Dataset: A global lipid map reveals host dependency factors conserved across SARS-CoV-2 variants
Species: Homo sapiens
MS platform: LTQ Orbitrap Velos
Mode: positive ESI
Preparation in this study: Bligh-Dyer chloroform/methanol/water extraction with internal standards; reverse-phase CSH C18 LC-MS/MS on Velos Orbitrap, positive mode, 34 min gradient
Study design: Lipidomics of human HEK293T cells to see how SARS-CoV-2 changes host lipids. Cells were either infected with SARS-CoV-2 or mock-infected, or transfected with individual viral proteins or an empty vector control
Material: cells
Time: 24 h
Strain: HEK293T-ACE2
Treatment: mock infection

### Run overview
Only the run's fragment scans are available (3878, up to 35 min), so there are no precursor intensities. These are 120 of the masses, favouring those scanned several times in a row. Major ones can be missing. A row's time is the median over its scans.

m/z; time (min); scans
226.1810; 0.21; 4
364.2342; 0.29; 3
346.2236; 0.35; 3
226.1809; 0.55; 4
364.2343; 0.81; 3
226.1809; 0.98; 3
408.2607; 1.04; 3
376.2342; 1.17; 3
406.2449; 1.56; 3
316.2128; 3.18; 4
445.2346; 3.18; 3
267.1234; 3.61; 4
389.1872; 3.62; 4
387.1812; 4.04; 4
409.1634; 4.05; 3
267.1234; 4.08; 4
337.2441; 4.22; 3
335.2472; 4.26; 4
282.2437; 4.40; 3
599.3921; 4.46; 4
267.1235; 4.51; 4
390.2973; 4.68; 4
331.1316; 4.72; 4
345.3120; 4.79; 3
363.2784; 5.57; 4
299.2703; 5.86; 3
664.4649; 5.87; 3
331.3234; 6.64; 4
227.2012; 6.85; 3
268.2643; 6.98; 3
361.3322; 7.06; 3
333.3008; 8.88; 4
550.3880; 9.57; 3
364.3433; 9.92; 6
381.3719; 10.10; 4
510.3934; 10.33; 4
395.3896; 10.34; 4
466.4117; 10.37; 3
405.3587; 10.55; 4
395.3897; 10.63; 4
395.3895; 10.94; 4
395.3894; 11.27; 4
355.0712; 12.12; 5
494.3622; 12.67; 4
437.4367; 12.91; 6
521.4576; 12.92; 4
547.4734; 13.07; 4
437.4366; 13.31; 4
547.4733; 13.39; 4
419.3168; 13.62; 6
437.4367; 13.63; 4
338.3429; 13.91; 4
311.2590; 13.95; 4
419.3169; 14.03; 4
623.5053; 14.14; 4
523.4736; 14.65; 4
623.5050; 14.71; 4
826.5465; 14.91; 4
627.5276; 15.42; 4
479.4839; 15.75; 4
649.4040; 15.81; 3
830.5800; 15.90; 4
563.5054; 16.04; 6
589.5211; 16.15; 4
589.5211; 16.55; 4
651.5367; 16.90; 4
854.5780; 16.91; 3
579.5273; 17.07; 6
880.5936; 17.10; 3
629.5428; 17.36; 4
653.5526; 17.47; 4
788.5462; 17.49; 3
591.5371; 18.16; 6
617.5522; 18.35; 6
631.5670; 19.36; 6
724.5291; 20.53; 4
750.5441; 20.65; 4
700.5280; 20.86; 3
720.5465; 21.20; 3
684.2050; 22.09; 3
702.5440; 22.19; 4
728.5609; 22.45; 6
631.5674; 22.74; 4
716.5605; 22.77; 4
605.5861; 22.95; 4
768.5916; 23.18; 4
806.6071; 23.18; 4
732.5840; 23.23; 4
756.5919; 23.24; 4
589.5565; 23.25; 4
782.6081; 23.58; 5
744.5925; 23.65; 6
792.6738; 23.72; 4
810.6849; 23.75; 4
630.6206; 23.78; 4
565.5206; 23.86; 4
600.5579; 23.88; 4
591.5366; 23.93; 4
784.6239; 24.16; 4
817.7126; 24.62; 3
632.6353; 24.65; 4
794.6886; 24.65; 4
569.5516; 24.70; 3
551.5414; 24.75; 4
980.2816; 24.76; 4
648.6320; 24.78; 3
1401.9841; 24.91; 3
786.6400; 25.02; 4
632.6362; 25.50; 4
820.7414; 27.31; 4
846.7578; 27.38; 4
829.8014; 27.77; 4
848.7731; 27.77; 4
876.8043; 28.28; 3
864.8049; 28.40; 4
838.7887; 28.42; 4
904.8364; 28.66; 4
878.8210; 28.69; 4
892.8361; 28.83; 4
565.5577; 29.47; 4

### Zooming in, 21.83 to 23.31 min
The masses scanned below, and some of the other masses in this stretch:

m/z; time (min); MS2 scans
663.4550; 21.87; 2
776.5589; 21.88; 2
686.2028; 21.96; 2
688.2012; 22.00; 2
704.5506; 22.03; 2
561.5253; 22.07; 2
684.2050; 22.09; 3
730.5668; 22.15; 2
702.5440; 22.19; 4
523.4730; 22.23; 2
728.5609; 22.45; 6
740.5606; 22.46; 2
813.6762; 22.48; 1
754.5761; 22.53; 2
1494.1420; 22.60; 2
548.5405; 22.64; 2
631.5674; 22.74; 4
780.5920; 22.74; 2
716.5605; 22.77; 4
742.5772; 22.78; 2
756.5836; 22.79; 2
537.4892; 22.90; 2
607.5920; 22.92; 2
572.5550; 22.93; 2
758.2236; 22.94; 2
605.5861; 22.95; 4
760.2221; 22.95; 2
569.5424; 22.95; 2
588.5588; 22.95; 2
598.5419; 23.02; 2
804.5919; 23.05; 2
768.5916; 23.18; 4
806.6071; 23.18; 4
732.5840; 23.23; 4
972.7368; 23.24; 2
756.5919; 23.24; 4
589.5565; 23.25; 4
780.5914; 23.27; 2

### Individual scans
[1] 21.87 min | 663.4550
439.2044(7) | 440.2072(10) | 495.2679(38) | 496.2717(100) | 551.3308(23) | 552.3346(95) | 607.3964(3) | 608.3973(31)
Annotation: Likely Tris(2,4-di-tert-butylphenyl)phosphate, CC(C)(C)c1ccc(OP(=O)(Oc2ccc(C(C)(C)C)cc2C(C)(C)C)Oc2ccc(C(C)(C)C)cc2C(C)(C)C)c(C(C)(C)C)c1 (C42H63O4P, [M+H]+).

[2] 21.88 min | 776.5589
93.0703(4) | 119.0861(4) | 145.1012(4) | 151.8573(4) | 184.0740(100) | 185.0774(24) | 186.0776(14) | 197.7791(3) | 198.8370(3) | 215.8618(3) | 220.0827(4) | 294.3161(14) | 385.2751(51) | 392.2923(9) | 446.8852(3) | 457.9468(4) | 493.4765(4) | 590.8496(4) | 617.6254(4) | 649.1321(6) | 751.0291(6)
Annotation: Composition C45H79NO7P+; not identified further. Estimated probability 0.99. Likely class: Glycerophospholipids.
Peak assignments:
- 385.2751 C25H37O3+
- 294.3161 C20H40N+
- 184.0740 C5H15NO4P+
- 145.1012 C11H13+
- 119.0861 C9H11+

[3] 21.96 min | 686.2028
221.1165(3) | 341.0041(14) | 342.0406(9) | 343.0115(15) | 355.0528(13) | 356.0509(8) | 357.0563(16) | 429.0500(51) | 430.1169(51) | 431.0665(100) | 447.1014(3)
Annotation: Reads as siloxane background ion. A better scan would help confirm this. Estimated probability 0.93.

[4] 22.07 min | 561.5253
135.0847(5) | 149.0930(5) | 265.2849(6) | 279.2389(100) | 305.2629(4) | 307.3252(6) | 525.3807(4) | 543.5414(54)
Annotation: Tentative composition C37H69O3+. A better scan would help confirm this. Some main peaks are unassigned, so the spectrum may be mixed.

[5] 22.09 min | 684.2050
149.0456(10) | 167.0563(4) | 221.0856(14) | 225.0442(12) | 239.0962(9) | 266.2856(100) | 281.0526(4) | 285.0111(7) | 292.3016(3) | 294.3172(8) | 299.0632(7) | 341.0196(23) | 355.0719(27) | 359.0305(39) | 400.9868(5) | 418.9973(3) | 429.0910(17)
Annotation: Reads as siloxane background ion. Estimated probability 0.95.

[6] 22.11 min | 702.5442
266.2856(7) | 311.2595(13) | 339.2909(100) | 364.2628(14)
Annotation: Composition C39H77NO7P+; not identified further. Estimated probability 0.99. Likely class: Glycerophospholipids.
Peak assignments:
- 364.2628 C18H39NO4P+
- 339.2909 C21H39O3+
- 311.2595 C19H35O3+
- 266.2856 C18H36N+

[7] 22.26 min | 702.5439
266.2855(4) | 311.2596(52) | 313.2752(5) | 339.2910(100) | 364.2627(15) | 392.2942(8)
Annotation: Likely formula C39H76NO7P ([M+H]+, ion C39H77NO7P+). Estimated probability 0.99. Likely class: Glycerophospholipids.
Peak assignments:
- 392.2942 C20H43NO4P+
- 364.2627 C18H39NO4P+
- 339.2910 C21H39O3+
- 313.2752 C19H37O3+
- 311.2596 C19H35O3+

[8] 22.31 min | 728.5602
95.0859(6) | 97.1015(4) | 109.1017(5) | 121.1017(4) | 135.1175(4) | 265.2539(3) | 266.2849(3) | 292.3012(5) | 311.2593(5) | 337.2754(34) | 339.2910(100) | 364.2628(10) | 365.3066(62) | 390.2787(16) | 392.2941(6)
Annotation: Likely formula C41H78NO7P ([M+H]+, ion C41H79NO7P+). Estimated probability 0.99.
Peak assignments:
- 392.2941 C20H43NO4P+
- 390.2787 C20H41NO4P+
- 365.3066 C23H41O3+
- 364.2628 C18H39NO4P+
- 339.2910 C21H39O3+
- 337.2754 C21H37O3+
- 311.2593 C19H35O3+
- 292.3012 C20H38N+
- 121.1017 C9H13+
- 109.1017 C8H13+
- 97.1015 C7H13+
- 95.0859 C7H11+

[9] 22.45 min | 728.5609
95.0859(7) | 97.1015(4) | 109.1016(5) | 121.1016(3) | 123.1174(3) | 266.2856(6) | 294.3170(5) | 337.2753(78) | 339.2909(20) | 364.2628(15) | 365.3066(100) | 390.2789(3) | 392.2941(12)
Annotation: Likely formula C41H78NO7P ([M+H]+, ion C41H79NO7P+). Estimated probability 1.00. Likely class: Glycerophospholipids.
Peak assignments:
- 392.2941 C20H43NO4P+
- 365.3066 C23H41O3+
- 364.2628 C18H39NO4P+
- 339.2909 C21H39O3+
- 337.2753 C21H37O3+
- 294.3170 C20H40N+
- 266.2856 C18H36N+
- 109.1016 C8H13+
- 95.0859 C7H11+

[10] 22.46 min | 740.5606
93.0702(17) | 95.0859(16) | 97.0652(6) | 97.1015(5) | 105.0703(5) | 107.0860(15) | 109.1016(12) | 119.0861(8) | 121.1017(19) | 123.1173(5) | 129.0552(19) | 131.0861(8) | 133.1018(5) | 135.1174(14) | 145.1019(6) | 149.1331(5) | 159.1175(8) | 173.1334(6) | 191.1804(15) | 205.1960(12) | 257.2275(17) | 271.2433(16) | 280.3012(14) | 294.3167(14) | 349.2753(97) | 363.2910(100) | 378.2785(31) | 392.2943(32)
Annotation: Composition C42H79NO7P+; not identified further. Estimated probability 0.99. Likely class: Glycerophospholipids.
Peak assignments:
- 392.2943 C20H43NO4P+
- 378.2785 C19H41NO4P+
- 363.2910 C23H39O3+
- 349.2753 C22H37O3+
- 294.3167 C20H40N+
- 280.3012 C19H38N+
- 271.2433 C20H31+
- 257.2275 C19H29+
- 205.1960 C15H25+
- 191.1804 C14H23+
- 173.1334 C13H17+
- 159.1175 C12H15+
- 149.1331 C11H17+
- 145.1019 C11H13+
- 135.1174 C10H15+
- 133.1018 C10H13+
- 131.0861 C10H11+
- 129.0552 C6H9O3+
- 123.1173 C9H15+
- 121.1017 C9H13+
- 119.0861 C9H11+
- 109.1016 C8H13+
- 107.0860 C8H11+
- 105.0703 C8H9+
- 97.1015 C7H13+
- 97.0652 C6H9O+
- 95.0859 C7H11+
- 93.0702 C7H9+

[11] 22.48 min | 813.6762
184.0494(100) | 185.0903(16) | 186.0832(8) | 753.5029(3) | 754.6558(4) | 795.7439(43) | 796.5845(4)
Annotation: Tentative composition C47H92N2O6P+. The selected precursor is its M+2 isotope peak.

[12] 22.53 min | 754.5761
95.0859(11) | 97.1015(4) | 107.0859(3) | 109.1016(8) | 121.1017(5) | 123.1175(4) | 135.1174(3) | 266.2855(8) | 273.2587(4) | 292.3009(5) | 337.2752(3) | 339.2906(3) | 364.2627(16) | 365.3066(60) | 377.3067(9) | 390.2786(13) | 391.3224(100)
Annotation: Composition C43H81NO7P+; not identified further. Estimated probability 1.00. Likely class: Glycerophospholipids.
Peak assignments:
- 391.3224 C25H43O3+
- 390.2786 C20H41NO4P+
- 377.3067 C24H41O3+
- 365.3066 C23H41O3+
- 364.2627 C18H39NO4P+
- 292.3009 C20H38N+
- 266.2855 C18H36N+
- 121.1017 C9H13+
- 109.1016 C8H13+
- 95.0859 C7H11+

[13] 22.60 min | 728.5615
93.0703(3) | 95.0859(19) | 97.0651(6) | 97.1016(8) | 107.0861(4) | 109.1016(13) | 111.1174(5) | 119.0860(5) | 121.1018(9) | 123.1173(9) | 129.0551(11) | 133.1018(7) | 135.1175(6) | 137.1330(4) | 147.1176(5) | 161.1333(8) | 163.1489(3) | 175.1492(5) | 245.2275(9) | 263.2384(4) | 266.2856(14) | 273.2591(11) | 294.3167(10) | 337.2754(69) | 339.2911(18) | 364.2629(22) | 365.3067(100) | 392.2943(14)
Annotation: Likely formula C41H78NO7P ([M+H]+, ion C41H79NO7P+). Estimated probability 1.00. Likely class: Glycerophospholipids.
Peak assignments:
- 392.2943 C20H43NO4P+
- 365.3067 C23H41O3+
- 364.2629 C18H39NO4P+
- 339.2911 C21H39O3+
- 337.2754 C21H37O3+
- 294.3167 C20H40N+
- 273.2591 C20H33+
- 266.2856 C18H36N+
- 245.2275 C18H29+
- 175.1492 C13H19+
- 161.1333 C12H17+
- 147.1176 C11H15+
- 135.1175 C10H15+
- 133.1018 C10H13+
- 129.0551 C6H9O3+
- 123.1173 C9H15+
- 121.1018 C9H13+
- 119.0860 C9H11+
- 111.1174 C8H15+
- 109.1016 C8H13+
- 107.0861 C8H11+
- 97.1016 C7H13+
- 97.0651 C6H9O+
- 95.0859 C7H11+

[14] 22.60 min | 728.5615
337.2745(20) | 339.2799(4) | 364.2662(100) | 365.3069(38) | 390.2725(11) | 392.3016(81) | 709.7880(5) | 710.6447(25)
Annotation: Composition C41H79NO7P+; not identified further. Estimated probability 0.98.
Peak assignments:
- 365.3069 C23H41O3+
- 364.2662 C25H34NO+
- 337.2745 C21H37O3+

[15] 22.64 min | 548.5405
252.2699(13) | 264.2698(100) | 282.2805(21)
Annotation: Lipid: Cer 18:1;O2/18:0 (C36H71NO3, [M+H-H2O]+).
Peak assignments:
- 282.2805 C18H36NO+
- 264.2698 C18H34N+
- 252.2699 C17H34N+

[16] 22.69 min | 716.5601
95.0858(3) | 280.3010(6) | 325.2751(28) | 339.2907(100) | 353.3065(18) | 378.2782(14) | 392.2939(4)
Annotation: Likely formula C40H78NO7P ([M+H]+, ion C40H79NO7P+). Estimated probability 0.99. Likely class: Glycerophospholipids.
Peak assignments:
- 378.2782 C19H41NO4P+
- 353.3065 C22H41O3+
- 339.2907 C21H39O3+
- 325.2751 C20H37O3+
- 280.3010 C19H38N+

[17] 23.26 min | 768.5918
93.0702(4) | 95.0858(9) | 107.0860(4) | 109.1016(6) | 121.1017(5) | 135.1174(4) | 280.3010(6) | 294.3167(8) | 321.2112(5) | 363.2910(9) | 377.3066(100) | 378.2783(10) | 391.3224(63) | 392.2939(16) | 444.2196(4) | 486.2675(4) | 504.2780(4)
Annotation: Composition C44H83NO7P+; not identified further. Estimated probability 0.98. Likely class: Glycerophospholipids.
Peak assignments:
- 392.2939 C20H43NO4P+
- 391.3224 C25H43O3+
- 378.2783 C19H41NO4P+
- 377.3066 C24H41O3+
- 363.2910 C23H39O3+
- 294.3167 C20H40N+
- 280.3010 C19H38N+
- 121.1017 C9H13+
- 109.1016 C8H13+
- 95.0858 C7H11+
- 93.0702 C7H9+

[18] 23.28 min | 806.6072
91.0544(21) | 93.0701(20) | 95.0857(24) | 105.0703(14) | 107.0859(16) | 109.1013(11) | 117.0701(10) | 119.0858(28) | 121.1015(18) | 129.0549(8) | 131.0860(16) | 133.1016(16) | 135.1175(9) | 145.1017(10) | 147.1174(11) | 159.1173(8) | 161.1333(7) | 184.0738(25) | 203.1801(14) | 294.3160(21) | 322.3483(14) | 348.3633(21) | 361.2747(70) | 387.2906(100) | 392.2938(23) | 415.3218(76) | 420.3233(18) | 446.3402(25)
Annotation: Composition C47H85NO7P+; not identified further. Estimated probability 0.97.
Peak assignments:
- 446.3402 C24H49NO4P+
- 415.3218 C27H43O3+
- 392.2938 C20H43NO4P+
- 387.2906 C25H39O3+
- 361.2747 C23H37O3+
- 348.3633 C24H46N+
- 322.3483 C22H44N+
- 294.3160 C20H40N+
- 203.1801 C15H23+
- 184.0738 C5H15NO4P+
- 161.1333 C12H17+
- 159.1173 C12H15+
- 147.1174 C11H15+
- 145.1017 C11H13+
- 135.1175 C10H15+
- 133.1016 C10H13+
- 131.0860 C10H11+
- 129.0549 C6H9O3+
- 121.1015 C9H13+
- 119.0858 C9H11+
- 117.0701 C9H9+
- 109.1013 C8H13+
- 107.0859 C8H11+
- 105.0703 C8H9+
- 95.0857 C7H11+
- 93.0701 C7H9+
- 91.0544 C7H7+

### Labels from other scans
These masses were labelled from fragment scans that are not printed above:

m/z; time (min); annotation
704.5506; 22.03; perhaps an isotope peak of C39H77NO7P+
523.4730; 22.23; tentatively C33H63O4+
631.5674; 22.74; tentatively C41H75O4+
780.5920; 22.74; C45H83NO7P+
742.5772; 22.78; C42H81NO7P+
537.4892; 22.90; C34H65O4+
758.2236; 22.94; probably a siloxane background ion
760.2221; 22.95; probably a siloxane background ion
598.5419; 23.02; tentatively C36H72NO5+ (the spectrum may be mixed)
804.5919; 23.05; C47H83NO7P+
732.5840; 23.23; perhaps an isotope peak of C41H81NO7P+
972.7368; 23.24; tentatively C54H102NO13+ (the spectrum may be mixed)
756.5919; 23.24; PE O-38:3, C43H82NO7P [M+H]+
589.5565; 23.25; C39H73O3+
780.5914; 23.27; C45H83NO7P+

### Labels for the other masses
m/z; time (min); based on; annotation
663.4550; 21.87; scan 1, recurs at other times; likely Tris(2,4-di-tert-butylphenyl)phosphate, C42H63O4P [M+H]+, usually a lab contaminant (perhaps background, or a peak's tail)
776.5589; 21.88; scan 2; C45H79NO7P+
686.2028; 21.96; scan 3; probably a siloxane background ion
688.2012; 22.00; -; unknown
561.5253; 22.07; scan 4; tentatively C37H69O3+ (the spectrum may be mixed)
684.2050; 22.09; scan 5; probably a siloxane background ion
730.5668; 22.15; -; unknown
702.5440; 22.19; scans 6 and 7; probably C39H76NO7P [M+H]+
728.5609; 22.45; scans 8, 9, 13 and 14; probably C41H78NO7P [M+H]+
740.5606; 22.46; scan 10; C42H79NO7P+
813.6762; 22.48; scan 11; perhaps an isotope peak of C47H92N2O6P+
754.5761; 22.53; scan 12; C43H81NO7P+
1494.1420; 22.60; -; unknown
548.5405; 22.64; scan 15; Cer 18:1;O2/18:0, C36H71NO3 [M+H-H2O]+
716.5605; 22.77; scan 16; probably C40H78NO7P [M+H]+
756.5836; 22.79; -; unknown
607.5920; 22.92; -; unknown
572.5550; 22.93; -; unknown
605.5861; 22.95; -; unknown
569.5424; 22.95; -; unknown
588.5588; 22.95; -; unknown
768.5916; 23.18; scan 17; C44H83NO7P+
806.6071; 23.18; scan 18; C47H85NO7P+